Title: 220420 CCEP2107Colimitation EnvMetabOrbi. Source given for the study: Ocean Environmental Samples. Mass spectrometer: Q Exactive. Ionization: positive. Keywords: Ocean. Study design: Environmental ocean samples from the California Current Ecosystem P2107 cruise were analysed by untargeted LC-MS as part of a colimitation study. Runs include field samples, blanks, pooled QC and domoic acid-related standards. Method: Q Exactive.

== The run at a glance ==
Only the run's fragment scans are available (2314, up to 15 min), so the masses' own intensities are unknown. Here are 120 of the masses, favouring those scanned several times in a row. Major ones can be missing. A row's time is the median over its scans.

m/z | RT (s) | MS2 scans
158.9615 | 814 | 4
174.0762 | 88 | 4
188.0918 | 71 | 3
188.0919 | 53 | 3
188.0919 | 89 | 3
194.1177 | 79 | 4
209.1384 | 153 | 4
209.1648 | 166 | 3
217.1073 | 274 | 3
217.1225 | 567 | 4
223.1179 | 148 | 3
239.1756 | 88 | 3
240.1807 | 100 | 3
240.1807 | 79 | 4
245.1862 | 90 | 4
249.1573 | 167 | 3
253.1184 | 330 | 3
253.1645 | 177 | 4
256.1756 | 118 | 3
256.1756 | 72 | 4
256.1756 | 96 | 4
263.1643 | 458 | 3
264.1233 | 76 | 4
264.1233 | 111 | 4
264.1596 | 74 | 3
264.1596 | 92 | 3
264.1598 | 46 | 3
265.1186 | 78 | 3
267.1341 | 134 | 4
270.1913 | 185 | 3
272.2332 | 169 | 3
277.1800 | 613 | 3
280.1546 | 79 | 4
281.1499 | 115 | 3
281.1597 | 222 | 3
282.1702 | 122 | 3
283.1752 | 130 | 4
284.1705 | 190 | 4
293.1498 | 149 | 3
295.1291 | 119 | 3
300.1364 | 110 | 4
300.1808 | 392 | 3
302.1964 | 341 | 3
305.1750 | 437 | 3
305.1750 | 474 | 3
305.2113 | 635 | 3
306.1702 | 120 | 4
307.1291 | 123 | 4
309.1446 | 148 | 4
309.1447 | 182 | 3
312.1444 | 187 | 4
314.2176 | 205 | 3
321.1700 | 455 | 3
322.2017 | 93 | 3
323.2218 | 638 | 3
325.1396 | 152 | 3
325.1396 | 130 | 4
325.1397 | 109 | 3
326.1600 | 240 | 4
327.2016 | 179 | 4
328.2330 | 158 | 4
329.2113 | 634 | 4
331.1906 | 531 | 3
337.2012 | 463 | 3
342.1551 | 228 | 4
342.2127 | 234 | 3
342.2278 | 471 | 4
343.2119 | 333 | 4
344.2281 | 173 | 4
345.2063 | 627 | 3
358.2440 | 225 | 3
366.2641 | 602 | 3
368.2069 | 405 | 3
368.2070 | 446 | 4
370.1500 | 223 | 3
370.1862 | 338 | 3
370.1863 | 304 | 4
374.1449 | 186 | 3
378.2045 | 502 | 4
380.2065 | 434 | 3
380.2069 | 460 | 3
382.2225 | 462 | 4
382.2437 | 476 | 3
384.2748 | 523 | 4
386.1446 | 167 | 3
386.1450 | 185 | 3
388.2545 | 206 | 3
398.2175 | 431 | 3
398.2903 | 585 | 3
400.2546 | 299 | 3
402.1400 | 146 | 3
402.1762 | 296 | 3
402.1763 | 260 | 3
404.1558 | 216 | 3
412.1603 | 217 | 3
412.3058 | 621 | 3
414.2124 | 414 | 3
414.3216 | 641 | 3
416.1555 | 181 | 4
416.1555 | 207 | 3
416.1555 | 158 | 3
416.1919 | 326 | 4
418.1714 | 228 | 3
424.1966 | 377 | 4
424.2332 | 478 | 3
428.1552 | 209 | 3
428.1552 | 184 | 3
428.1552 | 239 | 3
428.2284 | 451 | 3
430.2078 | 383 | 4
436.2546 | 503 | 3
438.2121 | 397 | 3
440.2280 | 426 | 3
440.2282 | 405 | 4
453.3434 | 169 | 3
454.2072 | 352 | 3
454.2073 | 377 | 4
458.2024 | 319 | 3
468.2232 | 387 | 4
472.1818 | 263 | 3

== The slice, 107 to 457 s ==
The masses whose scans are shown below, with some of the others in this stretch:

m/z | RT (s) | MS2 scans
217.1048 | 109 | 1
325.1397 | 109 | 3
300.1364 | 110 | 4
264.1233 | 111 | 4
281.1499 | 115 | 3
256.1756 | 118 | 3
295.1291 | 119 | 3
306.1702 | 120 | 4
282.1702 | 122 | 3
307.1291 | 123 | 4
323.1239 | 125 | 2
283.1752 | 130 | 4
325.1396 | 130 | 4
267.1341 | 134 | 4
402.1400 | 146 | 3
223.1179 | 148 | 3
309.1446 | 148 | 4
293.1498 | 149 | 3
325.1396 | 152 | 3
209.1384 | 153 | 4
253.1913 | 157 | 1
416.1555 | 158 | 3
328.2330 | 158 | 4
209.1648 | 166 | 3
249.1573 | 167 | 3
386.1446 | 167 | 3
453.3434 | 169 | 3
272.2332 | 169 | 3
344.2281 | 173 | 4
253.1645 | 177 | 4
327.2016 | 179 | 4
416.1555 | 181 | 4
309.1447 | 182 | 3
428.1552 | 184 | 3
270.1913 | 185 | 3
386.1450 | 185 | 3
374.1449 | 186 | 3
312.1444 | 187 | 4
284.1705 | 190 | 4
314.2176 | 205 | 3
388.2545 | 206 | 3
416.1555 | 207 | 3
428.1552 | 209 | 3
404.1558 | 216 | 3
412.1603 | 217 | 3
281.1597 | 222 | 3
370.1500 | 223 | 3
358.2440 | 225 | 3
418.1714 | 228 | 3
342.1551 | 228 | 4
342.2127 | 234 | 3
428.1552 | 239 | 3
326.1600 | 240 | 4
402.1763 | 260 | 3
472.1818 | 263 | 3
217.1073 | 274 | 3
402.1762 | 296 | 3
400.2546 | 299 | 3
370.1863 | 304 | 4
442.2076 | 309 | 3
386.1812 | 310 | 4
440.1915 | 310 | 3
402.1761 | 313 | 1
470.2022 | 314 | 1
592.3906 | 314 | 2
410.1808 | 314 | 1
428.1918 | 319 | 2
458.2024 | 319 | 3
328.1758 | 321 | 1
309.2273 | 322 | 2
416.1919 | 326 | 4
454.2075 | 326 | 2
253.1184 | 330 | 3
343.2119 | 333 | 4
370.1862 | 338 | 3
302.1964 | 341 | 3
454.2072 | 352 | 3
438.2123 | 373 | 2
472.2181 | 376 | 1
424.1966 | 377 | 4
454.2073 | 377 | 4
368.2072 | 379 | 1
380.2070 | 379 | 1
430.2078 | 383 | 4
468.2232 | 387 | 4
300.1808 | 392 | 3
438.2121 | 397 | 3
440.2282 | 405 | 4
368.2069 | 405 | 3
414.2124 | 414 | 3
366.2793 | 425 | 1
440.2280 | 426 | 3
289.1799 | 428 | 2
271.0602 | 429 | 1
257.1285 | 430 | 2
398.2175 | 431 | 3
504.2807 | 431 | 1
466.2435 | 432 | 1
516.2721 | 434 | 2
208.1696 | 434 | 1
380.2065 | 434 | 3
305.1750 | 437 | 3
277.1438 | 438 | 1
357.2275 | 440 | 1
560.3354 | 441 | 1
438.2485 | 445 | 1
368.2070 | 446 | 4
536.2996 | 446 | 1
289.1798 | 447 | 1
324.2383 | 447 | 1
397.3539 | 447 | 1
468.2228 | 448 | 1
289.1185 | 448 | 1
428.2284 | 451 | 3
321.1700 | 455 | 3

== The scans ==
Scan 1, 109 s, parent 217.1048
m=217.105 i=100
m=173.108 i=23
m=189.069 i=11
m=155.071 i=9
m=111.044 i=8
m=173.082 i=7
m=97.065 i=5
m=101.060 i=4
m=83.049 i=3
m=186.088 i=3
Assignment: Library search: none. No confident formula.

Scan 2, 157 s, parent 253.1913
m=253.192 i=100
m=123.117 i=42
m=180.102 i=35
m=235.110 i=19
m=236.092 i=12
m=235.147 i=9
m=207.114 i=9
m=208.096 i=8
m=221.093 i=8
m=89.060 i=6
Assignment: Ion formula probably C14H25N2O2+. Another ion of the same compound would help confirm this. Confidence 0.89.
Assigned peaks: 253.192 = C14H25N2O2+ (precursor); 180.102 = C10H14NO2+ (C4H11N lost); 123.117 = C9H15+

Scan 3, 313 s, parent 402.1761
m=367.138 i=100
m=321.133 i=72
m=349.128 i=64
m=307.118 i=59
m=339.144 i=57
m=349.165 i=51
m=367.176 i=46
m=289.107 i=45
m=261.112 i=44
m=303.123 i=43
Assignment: C18H28NO9+; most likely C18H24O9 as [M+NH4]+. No structure assigned. Confidence 0.99.
Assigned peaks: 367.138 = C18H23O8+ (H2O + NH3 lost); 349.128 = C18H21O7+ (2 H2O + NH3 lost); 339.144 = C17H23O7+ (CH5NO2 lost); 321.133 = C17H21O6+; 307.118 = C16H19O6+; 303.123 = C17H19O5+; 289.107 = C16H17O5+; 261.112 = C15H17O4+

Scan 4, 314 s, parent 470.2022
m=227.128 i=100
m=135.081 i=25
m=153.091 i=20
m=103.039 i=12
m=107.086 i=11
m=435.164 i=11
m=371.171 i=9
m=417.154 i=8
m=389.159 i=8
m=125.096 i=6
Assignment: C22H32NO10+; most likely C22H28O10 as [M+NH4]+. No structure assigned. Confidence 0.87.
Assigned peaks: 435.164 = C22H27O9+ (H2O + NH3 lost); 417.154 = C22H25O8+ (2 H2O + NH3 lost); 371.171 = C18H27O8+ (C4H5NO2 lost); 227.128 = C12H19O4+; 153.091 = C9H13O2+; 135.081 = C9H11O+; 125.096 = C8H13O+; 107.086 = C8H11+; 103.039 = C4H7O3+

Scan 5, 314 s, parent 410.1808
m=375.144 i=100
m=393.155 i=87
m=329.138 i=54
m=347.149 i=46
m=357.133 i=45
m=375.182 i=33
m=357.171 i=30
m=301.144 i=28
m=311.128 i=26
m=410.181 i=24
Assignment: C20H28NO8+; most likely C20H24O8 as [M+NH4]+. No structure assigned. Confidence 0.97.
Assigned peaks: 410.181 = C20H28NO8+ (precursor); 393.155 = C20H25O8+ (NH3 lost); 375.144 = C20H23O7+ (H2O + NH3 lost); 357.133 = C20H21O6+ (2 H2O + NH3 lost); 347.149 = C19H23O6+ (CH5NO2 lost); 329.138 = C19H21O5+; 311.128 = C19H19O4+; 301.144 = C18H21O4+

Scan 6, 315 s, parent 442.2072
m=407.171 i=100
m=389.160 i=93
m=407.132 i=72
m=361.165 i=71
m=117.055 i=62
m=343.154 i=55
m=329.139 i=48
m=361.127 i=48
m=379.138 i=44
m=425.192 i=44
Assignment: C21H32NO9+; most likely C21H28O9 as [M+NH4]+. No structure assigned. Confidence 0.97.
Assigned peaks: 407.171 = C21H27O8+ (H2O + NH3 lost); 389.160 = C21H25O7+ (2 H2O + NH3 lost); 379.138 = C19H23O8+; 361.165 = C20H25O6+; 343.154 = C20H23O5+; 329.139 = C19H21O5+; 117.055 = C5H9O3+

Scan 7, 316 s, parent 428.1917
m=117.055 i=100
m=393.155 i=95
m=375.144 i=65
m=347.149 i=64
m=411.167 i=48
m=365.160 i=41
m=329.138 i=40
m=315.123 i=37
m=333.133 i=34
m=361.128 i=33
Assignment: C20H30NO9+; most likely C20H26O9 as [M+NH4]+. No structure assigned. Confidence 0.99.
Assigned peaks: 411.167 = C20H27O9+ (NH3 lost); 393.155 = C20H25O8+ (H2O + NH3 lost); 375.144 = C20H23O7+ (2 H2O + NH3 lost); 365.160 = C19H25O7+ (CH5NO2 lost); 361.128 = C19H21O7+; 347.149 = C19H23O6+; 333.133 = C18H21O6+; 329.138 = C19H21O5+; 315.123 = C18H19O5+; 117.055 = C5H9O3+

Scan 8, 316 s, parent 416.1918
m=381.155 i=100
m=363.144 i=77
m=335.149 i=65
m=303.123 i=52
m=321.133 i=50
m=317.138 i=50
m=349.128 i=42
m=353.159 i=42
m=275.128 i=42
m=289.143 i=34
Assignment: The ion is C19H30NO9+. Confidence 1.00.
Assigned peaks: 381.155 = C19H25O8+ (H2O + NH3 lost); 363.144 = C19H23O7+ (2 H2O + NH3 lost); 353.159 = C18H25O7+ (CH5NO2 lost); 349.128 = C18H21O7+; 335.149 = C18H23O6+; 321.133 = C17H21O6+; 317.138 = C18H21O5+; 303.123 = C17H19O5+; 289.143 = C17H21O4+; 275.128 = C16H19O4+

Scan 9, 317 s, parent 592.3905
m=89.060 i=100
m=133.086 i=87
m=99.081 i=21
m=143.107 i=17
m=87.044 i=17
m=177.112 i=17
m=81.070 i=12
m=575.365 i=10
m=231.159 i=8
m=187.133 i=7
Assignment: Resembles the [M+NH4]+ spectrum of dodecaethylene glycol (OCCOCCOCCOCCOCCOCCOCCOCCOCCOCCOCCOCCO, m/z 564.3590); the precursor differs by +C2H4. Ion C26H58NO13+, neutral C26H54O13. The formula is firmer than the structure.
Assigned peaks: 575.365 = C26H55O13+ (NH3 lost); 177.112 = C8H17O4+; 133.086 = C6H13O3+; 89.060 = C4H9O2+; 87.044 = C4H7O2+

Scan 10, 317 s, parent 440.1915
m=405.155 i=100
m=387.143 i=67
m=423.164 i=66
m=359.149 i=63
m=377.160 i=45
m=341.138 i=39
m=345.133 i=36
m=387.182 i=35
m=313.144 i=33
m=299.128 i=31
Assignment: C21H30NO9+; most likely C21H26O9 as [M+NH4]+. No structure assigned. Confidence 0.99.
Assigned peaks: 405.155 = C21H25O8+ (H2O + NH3 lost); 387.143 = C21H23O7+ (2 H2O + NH3 lost); 377.160 = C20H25O7+ (CH5NO2 lost); 359.149 = C20H23O6+; 345.133 = C19H21O6+; 341.138 = C20H21O5+; 313.144 = C19H21O4+; 299.128 = C18H19O4+

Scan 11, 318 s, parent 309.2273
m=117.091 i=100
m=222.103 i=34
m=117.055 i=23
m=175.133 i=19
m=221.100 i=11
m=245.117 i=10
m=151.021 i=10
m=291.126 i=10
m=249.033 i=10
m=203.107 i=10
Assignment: C15H33O6+; most likely C15H32O6 as [M+H]+. No structure assigned. Confidence 0.96.
Assigned peaks: 175.133 = C9H19O3+; 117.091 = C6H13O2+; 117.055 = C5H9O3+

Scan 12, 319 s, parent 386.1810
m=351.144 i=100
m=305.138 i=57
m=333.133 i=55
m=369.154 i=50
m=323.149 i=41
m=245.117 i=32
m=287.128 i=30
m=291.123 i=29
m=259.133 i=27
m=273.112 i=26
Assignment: C18H28NO8+; most likely C18H24O8 as [M+NH4]+. No structure assigned. Confidence 0.98.
Assigned peaks: 369.154 = C18H25O8+ (NH3 lost); 351.144 = C18H23O7+ (H2O + NH3 lost); 333.133 = C18H21O6+ (2 H2O + NH3 lost); 323.149 = C17H23O6+ (CH5NO2 lost); 305.138 = C17H21O5+; 291.123 = C16H19O5+; 287.128 = C17H19O4+; 273.112 = C16H17O4+; 259.133 = C16H19O3+; 245.117 = C15H17O3+

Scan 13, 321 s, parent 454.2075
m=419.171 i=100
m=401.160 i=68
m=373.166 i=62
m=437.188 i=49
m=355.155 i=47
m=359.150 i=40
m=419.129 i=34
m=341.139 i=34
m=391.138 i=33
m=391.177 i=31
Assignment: C22H32NO9+; most likely C22H28O9 as [M+NH4]+. No structure assigned. Confidence 0.97.
Assigned peaks: 419.171 = C22H27O8+ (H2O + NH3 lost); 401.160 = C22H25O7+ (2 H2O + NH3 lost); 391.138 = C20H23O8+; 373.166 = C21H25O6+; 359.150 = C20H23O6+; 355.155 = C21H23O5+; 341.139 = C20H21O5+

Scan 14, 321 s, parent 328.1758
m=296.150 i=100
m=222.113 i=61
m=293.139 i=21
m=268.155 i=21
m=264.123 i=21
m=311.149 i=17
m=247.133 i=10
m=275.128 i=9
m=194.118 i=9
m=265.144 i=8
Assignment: The ion is C16H26NO6+. Confidence 1.00.
Assigned peaks: 311.149 = C16H23O6+ (NH3 lost); 296.150 = C15H22NO5+ (CH4O lost); 293.139 = C16H21O5+ (H2O + NH3 lost); 275.128 = C16H19O4+ (2 H2O + NH3 lost); 268.155 = C14H22NO4+ (C2H4O2 lost); 265.144 = C15H21O4+ (CH5NO2 lost); 264.123 = C14H18NO4+; 247.133 = C15H19O3+; 222.113 = C12H16NO3+; 194.118 = C11H16NO2+

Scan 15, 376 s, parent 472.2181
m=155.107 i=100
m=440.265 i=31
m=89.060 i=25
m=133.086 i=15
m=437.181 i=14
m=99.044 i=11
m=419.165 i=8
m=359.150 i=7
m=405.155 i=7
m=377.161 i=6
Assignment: C22H34NO10+; most likely C22H30O10 as [M+NH4]+. No structure assigned. Confidence 0.93.
Assigned peaks: 437.181 = C22H29O9+ (H2O + NH3 lost); 405.155 = C21H25O8+; 377.161 = C20H25O7+; 359.150 = C20H23O6+; 155.107 = C9H15O2+; 133.086 = C6H13O3+; 99.044 = C5H7O2+; 89.060 = C4H9O2+

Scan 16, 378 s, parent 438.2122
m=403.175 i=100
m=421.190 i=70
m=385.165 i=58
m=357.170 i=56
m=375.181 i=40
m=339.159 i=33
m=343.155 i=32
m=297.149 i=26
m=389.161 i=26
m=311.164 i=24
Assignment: The ion is C22H32NO8+. Confidence 0.99.
Assigned peaks: 403.175 = C22H27O7+ (H2O + NH3 lost); 385.165 = C22H25O6+ (2 H2O + NH3 lost); 375.181 = C21H27O6+ (CH5NO2 lost); 357.170 = C21H25O5+; 343.155 = C20H23O5+; 339.159 = C21H23O4+; 311.164 = C20H23O3+; 297.149 = C19H21O3+

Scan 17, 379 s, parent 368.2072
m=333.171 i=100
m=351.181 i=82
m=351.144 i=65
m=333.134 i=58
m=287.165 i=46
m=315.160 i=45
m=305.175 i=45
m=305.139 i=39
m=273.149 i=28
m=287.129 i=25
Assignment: C19H30NO6+; most likely C19H26O6 as [M+NH4]+. No structure assigned. Confidence 0.97.
Assigned peaks: 351.181 = C19H27O6+ (NH3 lost); 333.171 = C19H25O5+ (H2O + NH3 lost); 315.160 = C19H23O4+ (2 H2O + NH3 lost); 305.175 = C18H25O4+ (CH5NO2 lost); 305.139 = C17H21O5+; 287.165 = C18H23O3+; 287.129 = C17H19O4+; 273.149 = C17H21O3+

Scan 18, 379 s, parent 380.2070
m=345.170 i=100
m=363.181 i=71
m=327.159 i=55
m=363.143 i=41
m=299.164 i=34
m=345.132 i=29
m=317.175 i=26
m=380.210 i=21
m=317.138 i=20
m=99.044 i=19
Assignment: C20H30NO6+; most likely C20H26O6 as [M+NH4]+. No structure assigned. Confidence 0.97.
Assigned peaks: 380.210 = C20H30NO6+ (precursor); 363.181 = C20H27O6+ (NH3 lost); 345.170 = C20H25O5+ (H2O + NH3 lost); 327.159 = C20H23O4+ (2 H2O + NH3 lost); 317.175 = C19H25O4+ (CH5NO2 lost); 317.138 = C18H21O5+; 299.164 = C19H23O3+; 99.044 = C5H7O2+

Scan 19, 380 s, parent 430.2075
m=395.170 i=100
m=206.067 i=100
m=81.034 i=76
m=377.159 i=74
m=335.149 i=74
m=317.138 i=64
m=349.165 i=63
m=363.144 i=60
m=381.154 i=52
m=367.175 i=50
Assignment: C20H32NO9+; most likely C20H28O9 as [M+NH4]+. No structure assigned. Confidence 0.98.
Assigned peaks: 395.170 = C20H27O8+ (H2O + NH3 lost); 381.154 = C19H25O8+; 377.159 = C20H25O7+ (2 H2O + NH3 lost); 367.175 = C19H27O7+ (CH5NO2 lost); 363.144 = C19H23O7+; 349.165 = C19H25O6+; 335.149 = C18H23O6+; 317.138 = C18H21O5+; 81.034 = C5H5O+

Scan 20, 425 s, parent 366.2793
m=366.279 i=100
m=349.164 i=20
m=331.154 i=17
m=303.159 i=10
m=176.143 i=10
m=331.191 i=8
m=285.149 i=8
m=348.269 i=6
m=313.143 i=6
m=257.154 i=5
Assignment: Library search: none. No confident formula. Mass differences fit H2O to 348.269.

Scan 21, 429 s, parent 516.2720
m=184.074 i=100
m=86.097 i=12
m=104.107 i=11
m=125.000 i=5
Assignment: Tentatively the lipid LPC 17:5;O (C25H42NO8P, [M+H]+). Confidence 0.73.
Assigned peaks: 184.074 = C5H15NO4P+; 125.000 = C2H6O4P+; 104.107 = C5H14NO+; 86.097 = C5H12N+

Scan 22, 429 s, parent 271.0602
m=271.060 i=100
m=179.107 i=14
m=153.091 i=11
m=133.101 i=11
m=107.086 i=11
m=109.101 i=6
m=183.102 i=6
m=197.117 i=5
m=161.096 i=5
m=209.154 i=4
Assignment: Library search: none. No confident formula.

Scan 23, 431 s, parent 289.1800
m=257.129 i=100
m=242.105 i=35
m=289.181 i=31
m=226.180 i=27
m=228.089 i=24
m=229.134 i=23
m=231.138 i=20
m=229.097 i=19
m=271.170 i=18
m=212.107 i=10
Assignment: The ion is C18H25O3+. A better scan would help confirm this. Some main peaks are unassigned, so the spectrum may be mixed.

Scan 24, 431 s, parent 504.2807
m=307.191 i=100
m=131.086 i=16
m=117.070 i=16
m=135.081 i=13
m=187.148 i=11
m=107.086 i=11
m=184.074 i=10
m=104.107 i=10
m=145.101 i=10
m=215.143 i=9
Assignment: C24H42NO10+; most likely C24H38O10 as [M+NH4]+. No structure assigned. Confidence 0.85.
Assigned peaks: 307.191 = C18H27O4+; 215.143 = C15H19O+; 187.148 = C14H19+; 145.101 = C11H13+; 135.081 = C9H11O+; 131.086 = C10H11+; 117.070 = C9H9+; 107.086 = C8H11+

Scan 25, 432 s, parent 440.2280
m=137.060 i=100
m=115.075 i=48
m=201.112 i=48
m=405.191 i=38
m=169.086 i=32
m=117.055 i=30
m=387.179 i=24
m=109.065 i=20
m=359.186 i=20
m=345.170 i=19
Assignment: C22H34NO8+; most likely C22H30O8 as [M+NH4]+. No structure assigned. Confidence 0.89.
Assigned peaks: 405.191 = C22H29O7+ (H2O + NH3 lost); 359.186 = C21H27O5+; 345.170 = C20H25O5+; 201.112 = C10H17O4+; 169.086 = C9H13O3+; 137.060 = C8H9O2+; 117.055 = C5H9O3+; 115.075 = C6H11O2+; 109.065 = C7H9O+

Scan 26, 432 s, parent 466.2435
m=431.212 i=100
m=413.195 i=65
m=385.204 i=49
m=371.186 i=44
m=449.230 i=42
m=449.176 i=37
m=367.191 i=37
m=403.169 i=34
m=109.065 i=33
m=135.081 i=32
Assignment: C24H36NO8+; most likely C24H32O8 as [M+NH4]+. No structure assigned. Confidence 0.95.
Assigned peaks: 413.195 = C24H29O6+ (2 H2O + NH3 lost); 371.186 = C22H27O5+; 367.191 = C23H27O4+; 135.081 = C9H11O+; 109.065 = C7H9O+

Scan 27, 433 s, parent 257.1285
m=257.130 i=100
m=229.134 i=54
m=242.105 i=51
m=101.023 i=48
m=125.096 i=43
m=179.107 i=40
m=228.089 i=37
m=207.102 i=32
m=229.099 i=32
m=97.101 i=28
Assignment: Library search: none. No confident formula. Mass differences fit CO to 229.134. Low-mass fragments fit 125.096 C8H13O+, 97.101 C7H13+.

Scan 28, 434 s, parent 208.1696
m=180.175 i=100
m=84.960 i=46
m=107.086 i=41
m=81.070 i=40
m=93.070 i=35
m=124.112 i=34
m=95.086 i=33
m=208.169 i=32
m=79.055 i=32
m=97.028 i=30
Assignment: Ion formula probably C13H22NO+. Confidence 0.58.
Assigned peaks: 208.169 = C13H22NO+ (precursor); 180.175 = C12H22N+ (CO lost); 124.112 = C8H14N+ (C5H8O lost); 107.086 = C8H11+; 95.086 = C7H11+; 93.070 = C7H9+; 81.070 = C6H9+; 79.055 = C6H7+

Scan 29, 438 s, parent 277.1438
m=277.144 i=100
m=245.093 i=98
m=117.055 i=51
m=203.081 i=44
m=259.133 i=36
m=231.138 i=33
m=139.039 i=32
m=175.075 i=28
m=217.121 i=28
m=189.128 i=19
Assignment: The ion is C16H21O4+. Confidence 1.00.
Assigned peaks: 277.144 = C16H21O4+ (precursor); 259.133 = C16H19O3+ (H2O lost); 231.138 = C15H19O2+ (CH2O2 lost); 189.128 = C13H17O+ (C3H4O3 lost); 175.075 = C11H11O2+; 139.039 = C7H7O3+; 117.055 = C5H9O3+

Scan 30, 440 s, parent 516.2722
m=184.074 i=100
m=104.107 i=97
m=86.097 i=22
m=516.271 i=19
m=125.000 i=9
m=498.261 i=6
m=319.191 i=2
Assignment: Tentatively the lipid LPC 17:5;O (C25H42NO8P, [M+H]+). Confidence 0.75.
Assigned peaks: 516.271 = C25H43NO8P+ (precursor); 498.261 = C25H41NO7P+ (H2O lost); 184.074 = C5H15NO4P+; 125.000 = C2H6O4P+; 104.107 = C5H14NO+; 86.097 = C5H12N+

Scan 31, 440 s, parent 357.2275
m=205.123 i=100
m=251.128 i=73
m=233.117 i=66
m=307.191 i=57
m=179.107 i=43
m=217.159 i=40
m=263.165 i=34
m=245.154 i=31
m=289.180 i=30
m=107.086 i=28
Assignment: C19H33O6+; most likely C19H32O6 as [M+H]+. No structure assigned. Confidence 0.80.
Assigned peaks: 307.191 = C18H27O4+; 289.180 = C18H25O3+; 263.165 = C16H23O3+; 245.154 = C16H21O2+; 179.107 = C11H15O2+; 107.086 = C8H11+

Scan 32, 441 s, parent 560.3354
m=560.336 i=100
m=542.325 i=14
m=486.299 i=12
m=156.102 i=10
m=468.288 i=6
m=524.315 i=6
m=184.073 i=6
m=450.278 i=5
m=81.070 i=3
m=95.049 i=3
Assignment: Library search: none. Formula candidates: C28H51NO8P+, score 0.86. If right, neutral C28H50NO8P, [M+H]+. Under C28H51NO8P+: assigned product ions: 542.325 C28H49NO7P+, 524.315 C28H47NO6P+, 486.299 C25H45NO6P+, 468.288 C25H43NO5P+, 450.278 C25H41NO4P+, 184.073 C5H15NO4P+, 156.102 C8H14NO2+, 95.049 C6H7O+, 81.070 C6H9+. Mass differences fit H2O to 542.325, 2 H2O to 524.315.

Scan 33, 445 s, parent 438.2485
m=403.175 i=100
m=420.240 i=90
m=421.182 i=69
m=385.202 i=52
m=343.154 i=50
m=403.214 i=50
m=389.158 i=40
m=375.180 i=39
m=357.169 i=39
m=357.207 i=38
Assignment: The ion is C23H36NO7+. Confidence 0.96.
Assigned peaks: 385.202 = C23H29O5+ (2 H2O + NH3 lost); 375.180 = C21H27O6+; 357.207 = C22H29O4+; 357.169 = C21H25O5+; 343.154 = C20H23O5+

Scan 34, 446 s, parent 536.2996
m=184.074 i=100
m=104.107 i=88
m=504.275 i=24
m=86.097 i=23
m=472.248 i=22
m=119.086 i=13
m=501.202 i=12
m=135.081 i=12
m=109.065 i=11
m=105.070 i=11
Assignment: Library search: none. No confident formula. Low-mass fragments fit 135.081 C9H11O+, 119.086 C9H11+, 109.065 C7H9O+, 105.070 C8H9+, 104.107 C5H14NO+, 86.097 C5H12N+. Often a marker: 104.107 (choline); isomers are possible.

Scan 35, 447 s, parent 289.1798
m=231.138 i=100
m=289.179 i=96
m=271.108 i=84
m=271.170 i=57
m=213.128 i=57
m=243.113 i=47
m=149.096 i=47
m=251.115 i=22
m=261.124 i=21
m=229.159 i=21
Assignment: The ion is C18H25O3+. Confidence 1.00.
Assigned peaks: 289.179 = C18H25O3+ (precursor); 271.170 = C18H23O2+ (H2O lost); 231.138 = C15H19O2+ (C3H6O lost); 229.159 = C16H21O+ (C2H4O2 lost); 213.128 = C15H17O+ (C3H8O2 lost); 149.096 = C10H13O+

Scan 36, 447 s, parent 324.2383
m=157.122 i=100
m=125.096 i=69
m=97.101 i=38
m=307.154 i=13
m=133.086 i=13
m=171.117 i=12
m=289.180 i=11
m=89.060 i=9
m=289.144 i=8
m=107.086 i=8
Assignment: C15H34NO6+; most likely C15H30O6 as [M+NH4]+. No structure assigned. Confidence 0.99.
Assigned peaks: 171.117 = C13H15+; 157.122 = C9H17O2+; 133.086 = C6H13O3+; 125.096 = C8H13O+; 107.086 = C8H11+; 97.101 = C7H13+; 89.060 = C4H9O2+

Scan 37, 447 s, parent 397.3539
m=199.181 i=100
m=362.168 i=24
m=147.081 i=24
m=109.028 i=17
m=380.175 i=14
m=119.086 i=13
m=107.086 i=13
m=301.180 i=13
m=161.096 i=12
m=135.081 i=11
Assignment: Possibly a dimer of the ion at 199.181. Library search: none. Formula candidates: C22H45N4O2+, score 0.27. Low-mass fragments fit 135.081 C9H11O+, 119.086 C9H11+, 109.028 C6H5O2+, 107.086 C8H11+.

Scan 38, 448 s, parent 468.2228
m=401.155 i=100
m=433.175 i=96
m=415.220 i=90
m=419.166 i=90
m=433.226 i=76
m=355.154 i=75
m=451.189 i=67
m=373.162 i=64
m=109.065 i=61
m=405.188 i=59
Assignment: The ion is C23H34NO9+. Confidence 1.00.
Assigned peaks: 415.220 = C20H33NO8+•; 355.154 = C21H23O5+; 109.065 = C7H9O+

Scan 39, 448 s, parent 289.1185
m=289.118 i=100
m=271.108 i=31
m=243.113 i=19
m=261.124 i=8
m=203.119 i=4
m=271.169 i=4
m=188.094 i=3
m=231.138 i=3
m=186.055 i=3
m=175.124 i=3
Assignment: C15H17N2O4+; most likely C15H16N2O4 as [M+H]+. No structure assigned. Confidence 0.98.
Assigned peaks: 289.118 = C15H17N2O4+ (precursor); 271.108 = C15H15N2O3+ (H2O lost); 261.124 = C14H17N2O3+ (CO lost); 243.113 = C14H15N2O2+ (CH2O2 lost); 203.119 = C12H15N2O+ (C3H2O3 lost); 188.094 = C11H12N2O+•; 186.055 = C11H8NO2+; 175.124 = C11H15N2+

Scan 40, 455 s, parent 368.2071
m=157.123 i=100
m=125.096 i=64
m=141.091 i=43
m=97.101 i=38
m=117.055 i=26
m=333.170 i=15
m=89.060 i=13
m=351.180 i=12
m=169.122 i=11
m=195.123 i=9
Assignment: C19H30NO6+; most likely C19H26O6 as [M+NH4]+. No structure assigned. Confidence 0.99.
Assigned peaks: 351.180 = C19H27O6+ (NH3 lost); 333.170 = C19H25O5+ (H2O + NH3 lost); 195.123 = C8H19O5+; 169.122 = C10H17O2+; 157.123 = C9H17O2+; 141.091 = C8H13O2+; 125.096 = C8H13O+; 117.055 = C5H9O3+; 97.101 = C7H13+; 89.060 = C4H9O2+

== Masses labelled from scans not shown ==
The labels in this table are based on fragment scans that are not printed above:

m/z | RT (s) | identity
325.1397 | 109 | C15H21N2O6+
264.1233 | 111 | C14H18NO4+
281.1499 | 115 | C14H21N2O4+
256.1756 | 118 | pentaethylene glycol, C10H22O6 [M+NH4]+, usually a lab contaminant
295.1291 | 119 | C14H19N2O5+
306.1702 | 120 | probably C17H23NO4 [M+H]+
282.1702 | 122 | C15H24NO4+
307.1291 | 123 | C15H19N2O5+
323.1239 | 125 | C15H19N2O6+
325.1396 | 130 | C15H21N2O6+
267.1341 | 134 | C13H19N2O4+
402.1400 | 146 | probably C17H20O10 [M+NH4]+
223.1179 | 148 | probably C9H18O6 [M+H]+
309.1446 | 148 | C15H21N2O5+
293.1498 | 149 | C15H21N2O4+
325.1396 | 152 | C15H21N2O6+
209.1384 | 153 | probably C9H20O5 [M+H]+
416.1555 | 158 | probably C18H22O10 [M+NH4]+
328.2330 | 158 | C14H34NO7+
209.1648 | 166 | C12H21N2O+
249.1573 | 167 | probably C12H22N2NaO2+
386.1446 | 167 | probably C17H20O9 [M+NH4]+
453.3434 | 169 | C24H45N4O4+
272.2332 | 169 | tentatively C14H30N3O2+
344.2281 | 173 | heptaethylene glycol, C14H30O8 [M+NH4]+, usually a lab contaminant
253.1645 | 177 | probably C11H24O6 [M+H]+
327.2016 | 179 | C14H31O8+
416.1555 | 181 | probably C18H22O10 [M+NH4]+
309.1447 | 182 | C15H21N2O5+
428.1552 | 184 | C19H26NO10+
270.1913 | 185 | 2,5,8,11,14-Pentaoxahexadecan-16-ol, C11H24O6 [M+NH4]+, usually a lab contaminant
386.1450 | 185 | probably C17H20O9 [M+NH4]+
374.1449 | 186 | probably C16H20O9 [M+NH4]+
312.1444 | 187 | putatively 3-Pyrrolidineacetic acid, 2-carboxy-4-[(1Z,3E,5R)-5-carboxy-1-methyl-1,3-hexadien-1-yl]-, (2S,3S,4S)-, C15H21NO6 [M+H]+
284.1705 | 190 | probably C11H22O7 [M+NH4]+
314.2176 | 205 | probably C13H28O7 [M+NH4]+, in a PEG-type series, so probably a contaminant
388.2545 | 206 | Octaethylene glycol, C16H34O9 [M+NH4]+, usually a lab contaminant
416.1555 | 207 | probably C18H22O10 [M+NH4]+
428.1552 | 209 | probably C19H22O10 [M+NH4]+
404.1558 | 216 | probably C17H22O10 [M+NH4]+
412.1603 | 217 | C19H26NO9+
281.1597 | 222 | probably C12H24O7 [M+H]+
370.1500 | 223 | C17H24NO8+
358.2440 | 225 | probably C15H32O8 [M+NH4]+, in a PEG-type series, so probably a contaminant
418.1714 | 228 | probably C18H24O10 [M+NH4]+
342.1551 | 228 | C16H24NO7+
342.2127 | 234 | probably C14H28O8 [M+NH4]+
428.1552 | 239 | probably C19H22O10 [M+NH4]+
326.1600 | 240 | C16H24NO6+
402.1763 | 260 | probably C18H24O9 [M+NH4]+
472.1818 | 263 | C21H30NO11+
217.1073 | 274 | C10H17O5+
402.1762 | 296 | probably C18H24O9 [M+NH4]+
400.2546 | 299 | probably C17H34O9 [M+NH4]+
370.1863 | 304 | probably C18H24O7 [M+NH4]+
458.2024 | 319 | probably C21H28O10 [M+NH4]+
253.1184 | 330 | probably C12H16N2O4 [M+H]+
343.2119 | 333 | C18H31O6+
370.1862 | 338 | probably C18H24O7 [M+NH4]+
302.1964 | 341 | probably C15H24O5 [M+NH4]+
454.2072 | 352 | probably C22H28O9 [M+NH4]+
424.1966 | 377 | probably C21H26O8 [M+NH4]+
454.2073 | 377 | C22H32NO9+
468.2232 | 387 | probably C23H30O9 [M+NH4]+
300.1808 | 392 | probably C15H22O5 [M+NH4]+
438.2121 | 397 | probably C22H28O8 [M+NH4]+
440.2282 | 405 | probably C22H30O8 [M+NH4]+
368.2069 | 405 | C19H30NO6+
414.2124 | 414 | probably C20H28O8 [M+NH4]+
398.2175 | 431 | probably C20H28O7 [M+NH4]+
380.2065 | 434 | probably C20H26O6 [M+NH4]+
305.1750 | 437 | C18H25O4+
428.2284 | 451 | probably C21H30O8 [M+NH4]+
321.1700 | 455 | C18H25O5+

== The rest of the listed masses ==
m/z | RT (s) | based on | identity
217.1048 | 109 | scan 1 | no label
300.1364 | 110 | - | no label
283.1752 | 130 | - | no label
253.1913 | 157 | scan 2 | tentatively C14H25N2O2+
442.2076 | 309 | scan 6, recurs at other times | probably C21H28O9 [M+NH4]+ (perhaps background, or a peak's tail)
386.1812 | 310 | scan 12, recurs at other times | probably C18H24O8 [M+NH4]+ (perhaps background, or a peak's tail)
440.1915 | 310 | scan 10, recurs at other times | probably C21H26O9 [M+NH4]+ (perhaps background, or a peak's tail)
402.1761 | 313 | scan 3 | probably C18H24O9 [M+NH4]+
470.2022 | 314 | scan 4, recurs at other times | probably C22H28O10 [M+NH4]+ (perhaps background, or a peak's tail)
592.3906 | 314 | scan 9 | probably C26H54O13 [M+NH4]+, in a PEG-type series, so probably a contaminant
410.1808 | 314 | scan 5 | probably C20H24O8 [M+NH4]+
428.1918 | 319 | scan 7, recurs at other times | probably C20H26O9 [M+NH4]+ (perhaps background, or a peak's tail)
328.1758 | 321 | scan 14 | C16H26NO6+
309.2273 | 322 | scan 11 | probably C15H32O6 [M+H]+
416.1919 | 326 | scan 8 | C19H30NO9+
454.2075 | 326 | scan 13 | probably C22H28O9 [M+NH4]+
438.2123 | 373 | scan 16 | C22H32NO8+
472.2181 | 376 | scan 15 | probably C22H30O10 [M+NH4]+
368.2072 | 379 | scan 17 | probably C19H26O6 [M+NH4]+
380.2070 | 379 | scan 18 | probably C20H26O6 [M+NH4]+
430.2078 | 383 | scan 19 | probably C20H28O9 [M+NH4]+
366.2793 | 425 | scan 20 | no label
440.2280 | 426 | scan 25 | probably C22H30O8 [M+NH4]+
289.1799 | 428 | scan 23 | probably C18H25O3+ (the spectrum may be mixed)
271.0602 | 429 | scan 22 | no label
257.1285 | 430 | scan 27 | no label
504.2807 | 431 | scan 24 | probably C24H38O10 [M+NH4]+
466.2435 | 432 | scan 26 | probably C24H32O8 [M+NH4]+
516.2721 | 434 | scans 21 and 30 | tentatively LPC 17:5;O, C25H42NO8P [M+H]+
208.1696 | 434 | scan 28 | tentatively C13H22NO+
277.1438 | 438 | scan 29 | C16H21O4+
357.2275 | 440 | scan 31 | probably C19H32O6 [M+H]+
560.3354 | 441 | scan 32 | no label
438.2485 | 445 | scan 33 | C23H36NO7+
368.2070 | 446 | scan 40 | probably C19H26O6 [M+NH4]+
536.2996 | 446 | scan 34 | no label
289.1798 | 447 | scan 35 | C18H25O3+
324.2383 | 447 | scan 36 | probably C15H30O6 [M+NH4]+
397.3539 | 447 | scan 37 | no label
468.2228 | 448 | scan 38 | C23H34NO9+
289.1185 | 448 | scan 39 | probably C15H16N2O4 [M+H]+